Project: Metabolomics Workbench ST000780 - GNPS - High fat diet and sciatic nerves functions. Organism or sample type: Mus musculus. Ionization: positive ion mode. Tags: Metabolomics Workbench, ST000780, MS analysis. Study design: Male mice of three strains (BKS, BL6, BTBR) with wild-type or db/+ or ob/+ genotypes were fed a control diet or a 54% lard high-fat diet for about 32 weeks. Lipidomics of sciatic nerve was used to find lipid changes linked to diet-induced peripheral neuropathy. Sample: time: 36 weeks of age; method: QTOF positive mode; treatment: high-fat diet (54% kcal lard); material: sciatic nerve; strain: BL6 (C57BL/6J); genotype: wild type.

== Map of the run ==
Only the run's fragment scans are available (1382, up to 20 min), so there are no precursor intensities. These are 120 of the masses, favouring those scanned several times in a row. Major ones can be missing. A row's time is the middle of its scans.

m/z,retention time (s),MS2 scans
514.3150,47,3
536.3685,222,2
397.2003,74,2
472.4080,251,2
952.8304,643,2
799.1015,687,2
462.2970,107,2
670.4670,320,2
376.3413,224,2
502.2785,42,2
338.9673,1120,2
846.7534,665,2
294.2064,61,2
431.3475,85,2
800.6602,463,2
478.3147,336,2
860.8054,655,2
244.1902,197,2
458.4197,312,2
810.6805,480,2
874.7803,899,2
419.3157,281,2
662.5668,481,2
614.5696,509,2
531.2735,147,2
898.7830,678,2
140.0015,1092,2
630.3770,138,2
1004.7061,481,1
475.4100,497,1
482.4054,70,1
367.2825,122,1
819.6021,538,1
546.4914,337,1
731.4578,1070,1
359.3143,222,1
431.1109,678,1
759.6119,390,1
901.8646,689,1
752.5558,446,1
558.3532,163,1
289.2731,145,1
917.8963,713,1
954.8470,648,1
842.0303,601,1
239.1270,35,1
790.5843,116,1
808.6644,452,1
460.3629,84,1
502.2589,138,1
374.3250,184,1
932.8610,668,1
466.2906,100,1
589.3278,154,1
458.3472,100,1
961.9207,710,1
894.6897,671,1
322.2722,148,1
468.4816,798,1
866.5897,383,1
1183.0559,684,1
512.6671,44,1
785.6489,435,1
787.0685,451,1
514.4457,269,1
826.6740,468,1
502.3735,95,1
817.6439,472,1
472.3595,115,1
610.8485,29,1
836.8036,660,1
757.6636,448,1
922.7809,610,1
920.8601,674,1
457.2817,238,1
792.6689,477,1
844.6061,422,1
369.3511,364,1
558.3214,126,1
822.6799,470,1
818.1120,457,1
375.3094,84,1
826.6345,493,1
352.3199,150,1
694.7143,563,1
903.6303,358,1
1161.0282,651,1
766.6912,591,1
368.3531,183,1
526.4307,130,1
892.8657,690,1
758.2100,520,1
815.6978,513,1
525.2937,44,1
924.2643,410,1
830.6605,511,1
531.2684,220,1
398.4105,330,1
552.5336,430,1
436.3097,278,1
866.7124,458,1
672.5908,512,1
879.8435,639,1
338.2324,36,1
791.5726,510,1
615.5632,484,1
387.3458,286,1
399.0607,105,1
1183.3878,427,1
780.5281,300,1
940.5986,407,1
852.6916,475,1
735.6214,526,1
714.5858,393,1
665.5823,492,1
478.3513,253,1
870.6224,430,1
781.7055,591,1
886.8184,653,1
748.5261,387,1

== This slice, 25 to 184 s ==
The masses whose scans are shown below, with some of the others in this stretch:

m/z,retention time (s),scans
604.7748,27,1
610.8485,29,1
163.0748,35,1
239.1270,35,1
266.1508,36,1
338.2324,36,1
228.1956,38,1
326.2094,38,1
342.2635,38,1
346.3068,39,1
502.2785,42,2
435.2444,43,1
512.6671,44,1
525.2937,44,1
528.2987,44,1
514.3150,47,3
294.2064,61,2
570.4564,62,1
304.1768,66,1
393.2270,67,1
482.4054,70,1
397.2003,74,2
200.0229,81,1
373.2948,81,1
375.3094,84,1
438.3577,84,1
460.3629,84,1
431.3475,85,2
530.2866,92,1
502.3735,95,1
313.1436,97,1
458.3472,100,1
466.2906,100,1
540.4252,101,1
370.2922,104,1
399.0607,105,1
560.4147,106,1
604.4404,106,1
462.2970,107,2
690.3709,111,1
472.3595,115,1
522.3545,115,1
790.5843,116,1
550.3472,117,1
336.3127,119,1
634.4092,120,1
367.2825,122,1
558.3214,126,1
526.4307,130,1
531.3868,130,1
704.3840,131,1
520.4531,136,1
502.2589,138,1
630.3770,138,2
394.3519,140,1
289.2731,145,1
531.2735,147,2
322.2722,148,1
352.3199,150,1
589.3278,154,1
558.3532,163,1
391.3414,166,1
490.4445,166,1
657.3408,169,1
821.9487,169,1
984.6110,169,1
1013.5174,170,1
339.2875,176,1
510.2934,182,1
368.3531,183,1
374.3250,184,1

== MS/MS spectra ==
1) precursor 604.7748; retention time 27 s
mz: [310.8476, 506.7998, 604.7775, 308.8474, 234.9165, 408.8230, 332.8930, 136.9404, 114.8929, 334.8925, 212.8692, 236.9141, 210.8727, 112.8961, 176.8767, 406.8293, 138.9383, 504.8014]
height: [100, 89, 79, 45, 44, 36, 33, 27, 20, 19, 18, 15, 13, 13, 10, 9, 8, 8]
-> Reads as inorganic or metal-containing ion. (p = 0.80)

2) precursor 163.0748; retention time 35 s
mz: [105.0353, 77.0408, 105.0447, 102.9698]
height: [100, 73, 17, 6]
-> Tentative composition C10H11O2+. Much of the strong signal is not assigned to this ion.

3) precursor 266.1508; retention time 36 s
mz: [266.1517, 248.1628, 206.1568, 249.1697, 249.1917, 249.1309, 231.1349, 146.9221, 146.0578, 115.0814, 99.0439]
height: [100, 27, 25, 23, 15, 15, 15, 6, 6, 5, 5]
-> Ion formula C13H25KNO2+; adduct and structure open. This ion alone may not settle the call.

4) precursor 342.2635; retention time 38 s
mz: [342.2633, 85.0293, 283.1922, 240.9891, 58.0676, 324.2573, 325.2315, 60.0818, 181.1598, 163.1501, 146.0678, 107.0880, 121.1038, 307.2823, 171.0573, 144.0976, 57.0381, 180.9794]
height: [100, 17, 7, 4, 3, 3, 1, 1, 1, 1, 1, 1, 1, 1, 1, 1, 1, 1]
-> Fragments are those of a acylcarnitine. Mass fits CAR 12:1, C19H35NO4, as [M+H]+.
Assigned peaks: 342.2633 C19H36NO4+ (precursor); 283.1922 C16H27O4+; 181.1598 C12H21O+; 85.0293 C4H5O2+; 60.0818 C3H10N+

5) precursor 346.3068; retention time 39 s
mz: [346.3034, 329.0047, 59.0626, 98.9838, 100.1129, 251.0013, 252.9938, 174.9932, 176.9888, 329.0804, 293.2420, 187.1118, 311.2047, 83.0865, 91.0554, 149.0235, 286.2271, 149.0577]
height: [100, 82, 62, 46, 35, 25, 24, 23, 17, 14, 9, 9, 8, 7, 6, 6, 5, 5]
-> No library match. Formula: undetermined. Small ions: 100.1129 C6H14N+, 83.0865 C6H11+.

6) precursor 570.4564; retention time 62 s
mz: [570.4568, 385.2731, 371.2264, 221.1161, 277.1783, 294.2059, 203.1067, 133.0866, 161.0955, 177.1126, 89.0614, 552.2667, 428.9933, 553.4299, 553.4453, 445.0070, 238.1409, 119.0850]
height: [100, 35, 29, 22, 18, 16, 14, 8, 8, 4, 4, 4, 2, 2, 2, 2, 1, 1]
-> Tentative composition C29H64NO9+. This spectrum alone may not be enough to confirm it.

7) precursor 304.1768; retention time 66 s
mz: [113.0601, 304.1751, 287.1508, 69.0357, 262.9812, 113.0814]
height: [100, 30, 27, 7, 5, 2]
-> [M+NH4]+ of C14H22O6; a weak lead is C=C(C)C(=O)OCCOCCOCCOC(=O)C(=C)C or something close to it. (p = 0.52).
Assigned peaks: 304.1751 C14H26NO6+ (precursor); 287.1508 C14H23O6+; 113.0601 C6H9O2+
Chance of each structure for C14H22O6 [M+NH4]+: C=C(C)C(=O)OCCOCCOCCOC(=O)C(=C)C 47%; other 53%

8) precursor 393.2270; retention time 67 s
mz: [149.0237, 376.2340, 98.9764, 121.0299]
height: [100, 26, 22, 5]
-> Tentative composition C22H33O6+. (p = 0.85).
Assigned peaks: 149.0237 C8H5O3+
Chance of each structure for C22H32O6 [M+H]+: CCCCCCCOC(=O)c1ccccc1C(=O)OCC1(CC)COCOC1 6%; CCCCCCOC(=O)COC(=O)c1ccccc1C(=O)OCCCCCC 5%; other 89%

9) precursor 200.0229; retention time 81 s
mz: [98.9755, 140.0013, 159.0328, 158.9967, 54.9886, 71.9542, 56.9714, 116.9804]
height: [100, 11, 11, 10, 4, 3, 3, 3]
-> Probably not a sample metabolite as such: calcium adduct ion, CaC6H10NO4+. (p = 0.80)

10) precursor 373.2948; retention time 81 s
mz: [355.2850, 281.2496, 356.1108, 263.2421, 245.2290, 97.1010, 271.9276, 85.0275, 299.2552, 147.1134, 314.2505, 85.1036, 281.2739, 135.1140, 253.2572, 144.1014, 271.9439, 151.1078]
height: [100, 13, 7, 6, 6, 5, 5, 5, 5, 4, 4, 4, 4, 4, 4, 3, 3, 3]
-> Ion formula C21H41O5+; adduct and structure open. This ion alone may not settle the call. (p = 0.91).
Assigned peaks: 355.2850 C21H39O4+; 97.1010 C7H13+

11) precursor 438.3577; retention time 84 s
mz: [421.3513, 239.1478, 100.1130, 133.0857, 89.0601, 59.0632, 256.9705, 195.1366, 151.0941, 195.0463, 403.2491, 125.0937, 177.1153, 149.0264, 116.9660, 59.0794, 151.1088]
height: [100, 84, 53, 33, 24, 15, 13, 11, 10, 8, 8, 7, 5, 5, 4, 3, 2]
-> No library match. Formula: undetermined. Small ions: 100.1130 C6H14N+, 89.0601 C4H9O2+. Commonly read as 89.0601 (polyethylene glycol unit), though other structures fit.

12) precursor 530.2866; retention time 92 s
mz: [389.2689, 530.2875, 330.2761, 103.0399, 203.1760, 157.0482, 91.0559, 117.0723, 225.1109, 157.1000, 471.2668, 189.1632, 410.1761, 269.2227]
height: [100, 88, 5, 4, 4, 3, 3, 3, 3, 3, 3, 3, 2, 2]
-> Ion formula C26H45NO8P+; adduct and structure open. (p = 0.97).
Assigned peaks: 530.2875 C26H45NO8P+ (precursor); 389.2689 C24H37O4+; 103.0399 C4H7O3+

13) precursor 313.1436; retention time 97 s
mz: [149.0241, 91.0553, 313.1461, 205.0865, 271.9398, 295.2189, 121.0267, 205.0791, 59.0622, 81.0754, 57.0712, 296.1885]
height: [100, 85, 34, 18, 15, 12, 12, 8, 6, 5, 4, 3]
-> Likely Benzyl butyl phthalate, CCCCOC(=O)c1ccccc1C(=O)OCc1ccccc1 or a close isomer (C19H20O4, [M+H]+). (p = 0.79).
Assigned peaks: 313.1461 C19H21O4+ (precursor); 205.0865 C12H13O3+; 149.0241 C8H5O3+; 91.0553 C7H7+
Chance of each structure for C19H20O4 [M+H]+: Benzyl butyl phthalate, CCCCOC(=O)c1ccccc1C(=O)OCc1ccccc1 44%; other 56%

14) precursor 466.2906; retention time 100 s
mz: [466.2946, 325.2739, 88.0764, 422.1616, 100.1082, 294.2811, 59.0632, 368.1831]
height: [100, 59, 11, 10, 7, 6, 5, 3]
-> Lipid: LPE 17:1 (C22H44NO7P, [M+H]+).
Assigned peaks: 466.2946 C22H45NO7P+ (precursor); 368.1831 C15H31NO7P+; 325.2739 C20H37O3+; 294.2811 C19H36NO+; 88.0764 C4H10NO+

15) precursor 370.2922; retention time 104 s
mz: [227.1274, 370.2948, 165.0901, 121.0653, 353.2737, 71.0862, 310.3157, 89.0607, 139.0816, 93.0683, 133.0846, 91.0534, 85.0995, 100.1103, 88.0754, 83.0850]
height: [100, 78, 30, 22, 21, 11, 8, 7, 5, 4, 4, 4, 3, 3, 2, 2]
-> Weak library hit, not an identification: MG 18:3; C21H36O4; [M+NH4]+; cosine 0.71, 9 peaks. Formula: undetermined. Small ions: 121.0653 C8H9O+, 89.0607 C4H9O2+, 71.0862 C5H11+.

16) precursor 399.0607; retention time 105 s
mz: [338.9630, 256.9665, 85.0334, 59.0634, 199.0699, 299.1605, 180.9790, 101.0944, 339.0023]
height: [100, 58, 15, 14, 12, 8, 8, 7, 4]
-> Reads as inorganic or metal-containing ion. (p = 0.80)

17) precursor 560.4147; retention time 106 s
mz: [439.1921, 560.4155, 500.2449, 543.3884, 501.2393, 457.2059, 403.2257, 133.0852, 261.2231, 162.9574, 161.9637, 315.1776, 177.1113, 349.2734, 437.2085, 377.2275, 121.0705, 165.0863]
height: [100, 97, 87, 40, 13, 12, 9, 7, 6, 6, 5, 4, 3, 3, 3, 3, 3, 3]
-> C30H58NO8+; most likely C30H54O8 as [M+NH4]+. No structure assigned.

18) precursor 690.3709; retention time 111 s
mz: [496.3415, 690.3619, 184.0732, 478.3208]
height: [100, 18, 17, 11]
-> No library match. Ranked ion formulas (unconfirmed): C30H62NO12P2+ 0.16.

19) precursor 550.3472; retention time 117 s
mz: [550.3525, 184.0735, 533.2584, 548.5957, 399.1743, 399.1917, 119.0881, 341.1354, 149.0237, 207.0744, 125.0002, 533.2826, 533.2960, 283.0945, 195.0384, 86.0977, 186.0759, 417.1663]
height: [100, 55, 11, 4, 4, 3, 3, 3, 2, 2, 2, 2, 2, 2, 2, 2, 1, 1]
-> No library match. Ranked ion formulas (unconfirmed): C27H53NO8P+ 0.08.

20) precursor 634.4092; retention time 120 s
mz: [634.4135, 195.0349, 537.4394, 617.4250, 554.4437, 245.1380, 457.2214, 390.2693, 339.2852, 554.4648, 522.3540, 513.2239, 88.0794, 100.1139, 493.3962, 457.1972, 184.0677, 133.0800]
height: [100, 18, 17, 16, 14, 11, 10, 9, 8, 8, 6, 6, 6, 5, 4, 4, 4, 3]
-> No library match. Formula: undetermined. Losses from the precursor: HPO3 to 554.4437.

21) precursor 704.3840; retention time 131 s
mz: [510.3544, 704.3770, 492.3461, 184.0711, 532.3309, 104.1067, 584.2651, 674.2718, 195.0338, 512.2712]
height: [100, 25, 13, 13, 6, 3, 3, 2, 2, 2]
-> C44H51FN3O4+ fits the precursor's mass; [M+H]+ of C44H50FN3O4. Structure not assigned.
Assigned peaks: 510.3544 C36H45FN+; 492.3461 C32H46NO3+; 184.0711 C7H10N3O3+

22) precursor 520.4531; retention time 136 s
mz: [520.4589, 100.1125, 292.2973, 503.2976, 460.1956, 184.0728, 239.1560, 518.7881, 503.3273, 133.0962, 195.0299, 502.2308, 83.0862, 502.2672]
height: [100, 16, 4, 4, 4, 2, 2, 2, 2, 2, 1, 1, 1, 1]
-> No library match. Formula: undetermined. Small ions: 100.1125 C6H14N+, 83.0862 C6H11+.

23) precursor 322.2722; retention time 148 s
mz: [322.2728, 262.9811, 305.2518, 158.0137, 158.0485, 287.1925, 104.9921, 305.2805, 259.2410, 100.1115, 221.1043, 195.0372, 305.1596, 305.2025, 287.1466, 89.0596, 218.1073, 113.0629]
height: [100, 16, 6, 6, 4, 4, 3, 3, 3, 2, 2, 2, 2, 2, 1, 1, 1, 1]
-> Tentative composition C18H37NNaO2+. This ion alone may not settle the call.

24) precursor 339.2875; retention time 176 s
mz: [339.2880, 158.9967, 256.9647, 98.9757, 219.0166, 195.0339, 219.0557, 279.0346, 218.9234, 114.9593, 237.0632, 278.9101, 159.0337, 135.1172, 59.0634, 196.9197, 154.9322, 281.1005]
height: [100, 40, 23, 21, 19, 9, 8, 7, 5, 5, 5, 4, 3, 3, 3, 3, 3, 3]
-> Tentative composition C21H39O3+. A better scan would help confirm this.

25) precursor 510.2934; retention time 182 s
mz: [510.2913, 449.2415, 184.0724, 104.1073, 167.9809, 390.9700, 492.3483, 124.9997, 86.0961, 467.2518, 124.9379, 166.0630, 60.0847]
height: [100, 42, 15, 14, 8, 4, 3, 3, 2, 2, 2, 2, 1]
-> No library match. Formula: undetermined. Small ions: 104.1073 C5H14NO+, 86.0961 C5H12N+. Commonly read as 104.1073 (choline), though other structures fit.

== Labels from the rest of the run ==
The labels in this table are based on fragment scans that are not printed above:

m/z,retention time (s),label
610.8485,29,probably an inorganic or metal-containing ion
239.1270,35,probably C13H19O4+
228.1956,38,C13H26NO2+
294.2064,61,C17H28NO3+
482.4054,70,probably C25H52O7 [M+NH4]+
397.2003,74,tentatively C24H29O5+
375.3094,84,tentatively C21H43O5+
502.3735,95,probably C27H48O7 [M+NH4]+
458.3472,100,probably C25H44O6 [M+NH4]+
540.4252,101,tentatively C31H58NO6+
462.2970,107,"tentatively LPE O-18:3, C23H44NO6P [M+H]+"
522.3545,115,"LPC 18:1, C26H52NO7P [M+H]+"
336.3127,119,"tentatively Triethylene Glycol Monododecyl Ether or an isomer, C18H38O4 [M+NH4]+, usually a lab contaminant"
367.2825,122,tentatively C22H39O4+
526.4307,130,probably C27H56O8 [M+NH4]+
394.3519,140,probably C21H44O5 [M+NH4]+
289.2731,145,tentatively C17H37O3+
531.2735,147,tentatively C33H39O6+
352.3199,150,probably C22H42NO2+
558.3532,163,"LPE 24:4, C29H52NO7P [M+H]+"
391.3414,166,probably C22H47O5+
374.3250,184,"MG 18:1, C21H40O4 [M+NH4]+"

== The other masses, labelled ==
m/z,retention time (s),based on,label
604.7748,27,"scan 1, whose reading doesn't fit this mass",unlabelled
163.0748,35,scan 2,tentatively C10H11O2+ (the spectrum may be mixed)
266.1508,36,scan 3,probably C13H25KNO2+
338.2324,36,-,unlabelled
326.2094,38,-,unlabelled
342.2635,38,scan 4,"CAR 12:1, C19H35NO4 [M+H]+"
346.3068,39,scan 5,unlabelled
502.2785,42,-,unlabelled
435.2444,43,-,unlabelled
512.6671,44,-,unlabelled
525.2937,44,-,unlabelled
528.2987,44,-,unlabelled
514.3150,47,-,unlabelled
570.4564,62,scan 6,tentatively C29H64NO9+
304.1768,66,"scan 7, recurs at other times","tentatively C=C(C)C(=O)OCCOCCOCCOC(=O)C(=C)C or an isomer, C14H22O6 [M+NH4]+, usually a lab contaminant (perhaps background, or a peak's tail)"
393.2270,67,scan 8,tentatively C22H33O6+
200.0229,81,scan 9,probably a calcium adduct ion
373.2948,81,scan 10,probably C21H41O5+
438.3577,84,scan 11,unlabelled
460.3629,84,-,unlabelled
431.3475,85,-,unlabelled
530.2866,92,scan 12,C26H45NO8P+
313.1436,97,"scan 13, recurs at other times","likely Benzyl butyl phthalate or an isomer, C19H20O4 [M+H]+, usually a lab contaminant (perhaps background, or a peak's tail)"
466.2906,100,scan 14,"LPE 17:1, C22H44NO7P [M+H]+"
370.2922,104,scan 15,unlabelled
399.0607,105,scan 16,probably an inorganic or metal-containing ion
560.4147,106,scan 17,probably C30H54O8 [M+NH4]+
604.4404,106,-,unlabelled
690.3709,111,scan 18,unlabelled
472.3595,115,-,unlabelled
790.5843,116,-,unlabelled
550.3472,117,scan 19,unlabelled
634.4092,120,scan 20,unlabelled
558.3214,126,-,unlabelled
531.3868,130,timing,probably [M+Na]+ of the molecule that gives 526.4307 (C27H56O8)
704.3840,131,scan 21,probably C44H50FN3O4 [M+H]+
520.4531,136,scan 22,unlabelled
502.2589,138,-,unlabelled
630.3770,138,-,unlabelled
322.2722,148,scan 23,tentatively C18H37NNaO2+
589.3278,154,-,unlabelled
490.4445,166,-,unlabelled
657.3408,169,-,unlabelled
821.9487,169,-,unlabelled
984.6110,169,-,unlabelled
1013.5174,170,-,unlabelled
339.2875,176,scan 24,tentatively C21H39O3+
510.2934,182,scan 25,unlabelled
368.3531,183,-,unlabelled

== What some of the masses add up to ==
- At 130 s, 2 masses probably come from one molecule, C27H56O8: 526.4307 [M+NH4]+ and 531.3868 [M+Na]+.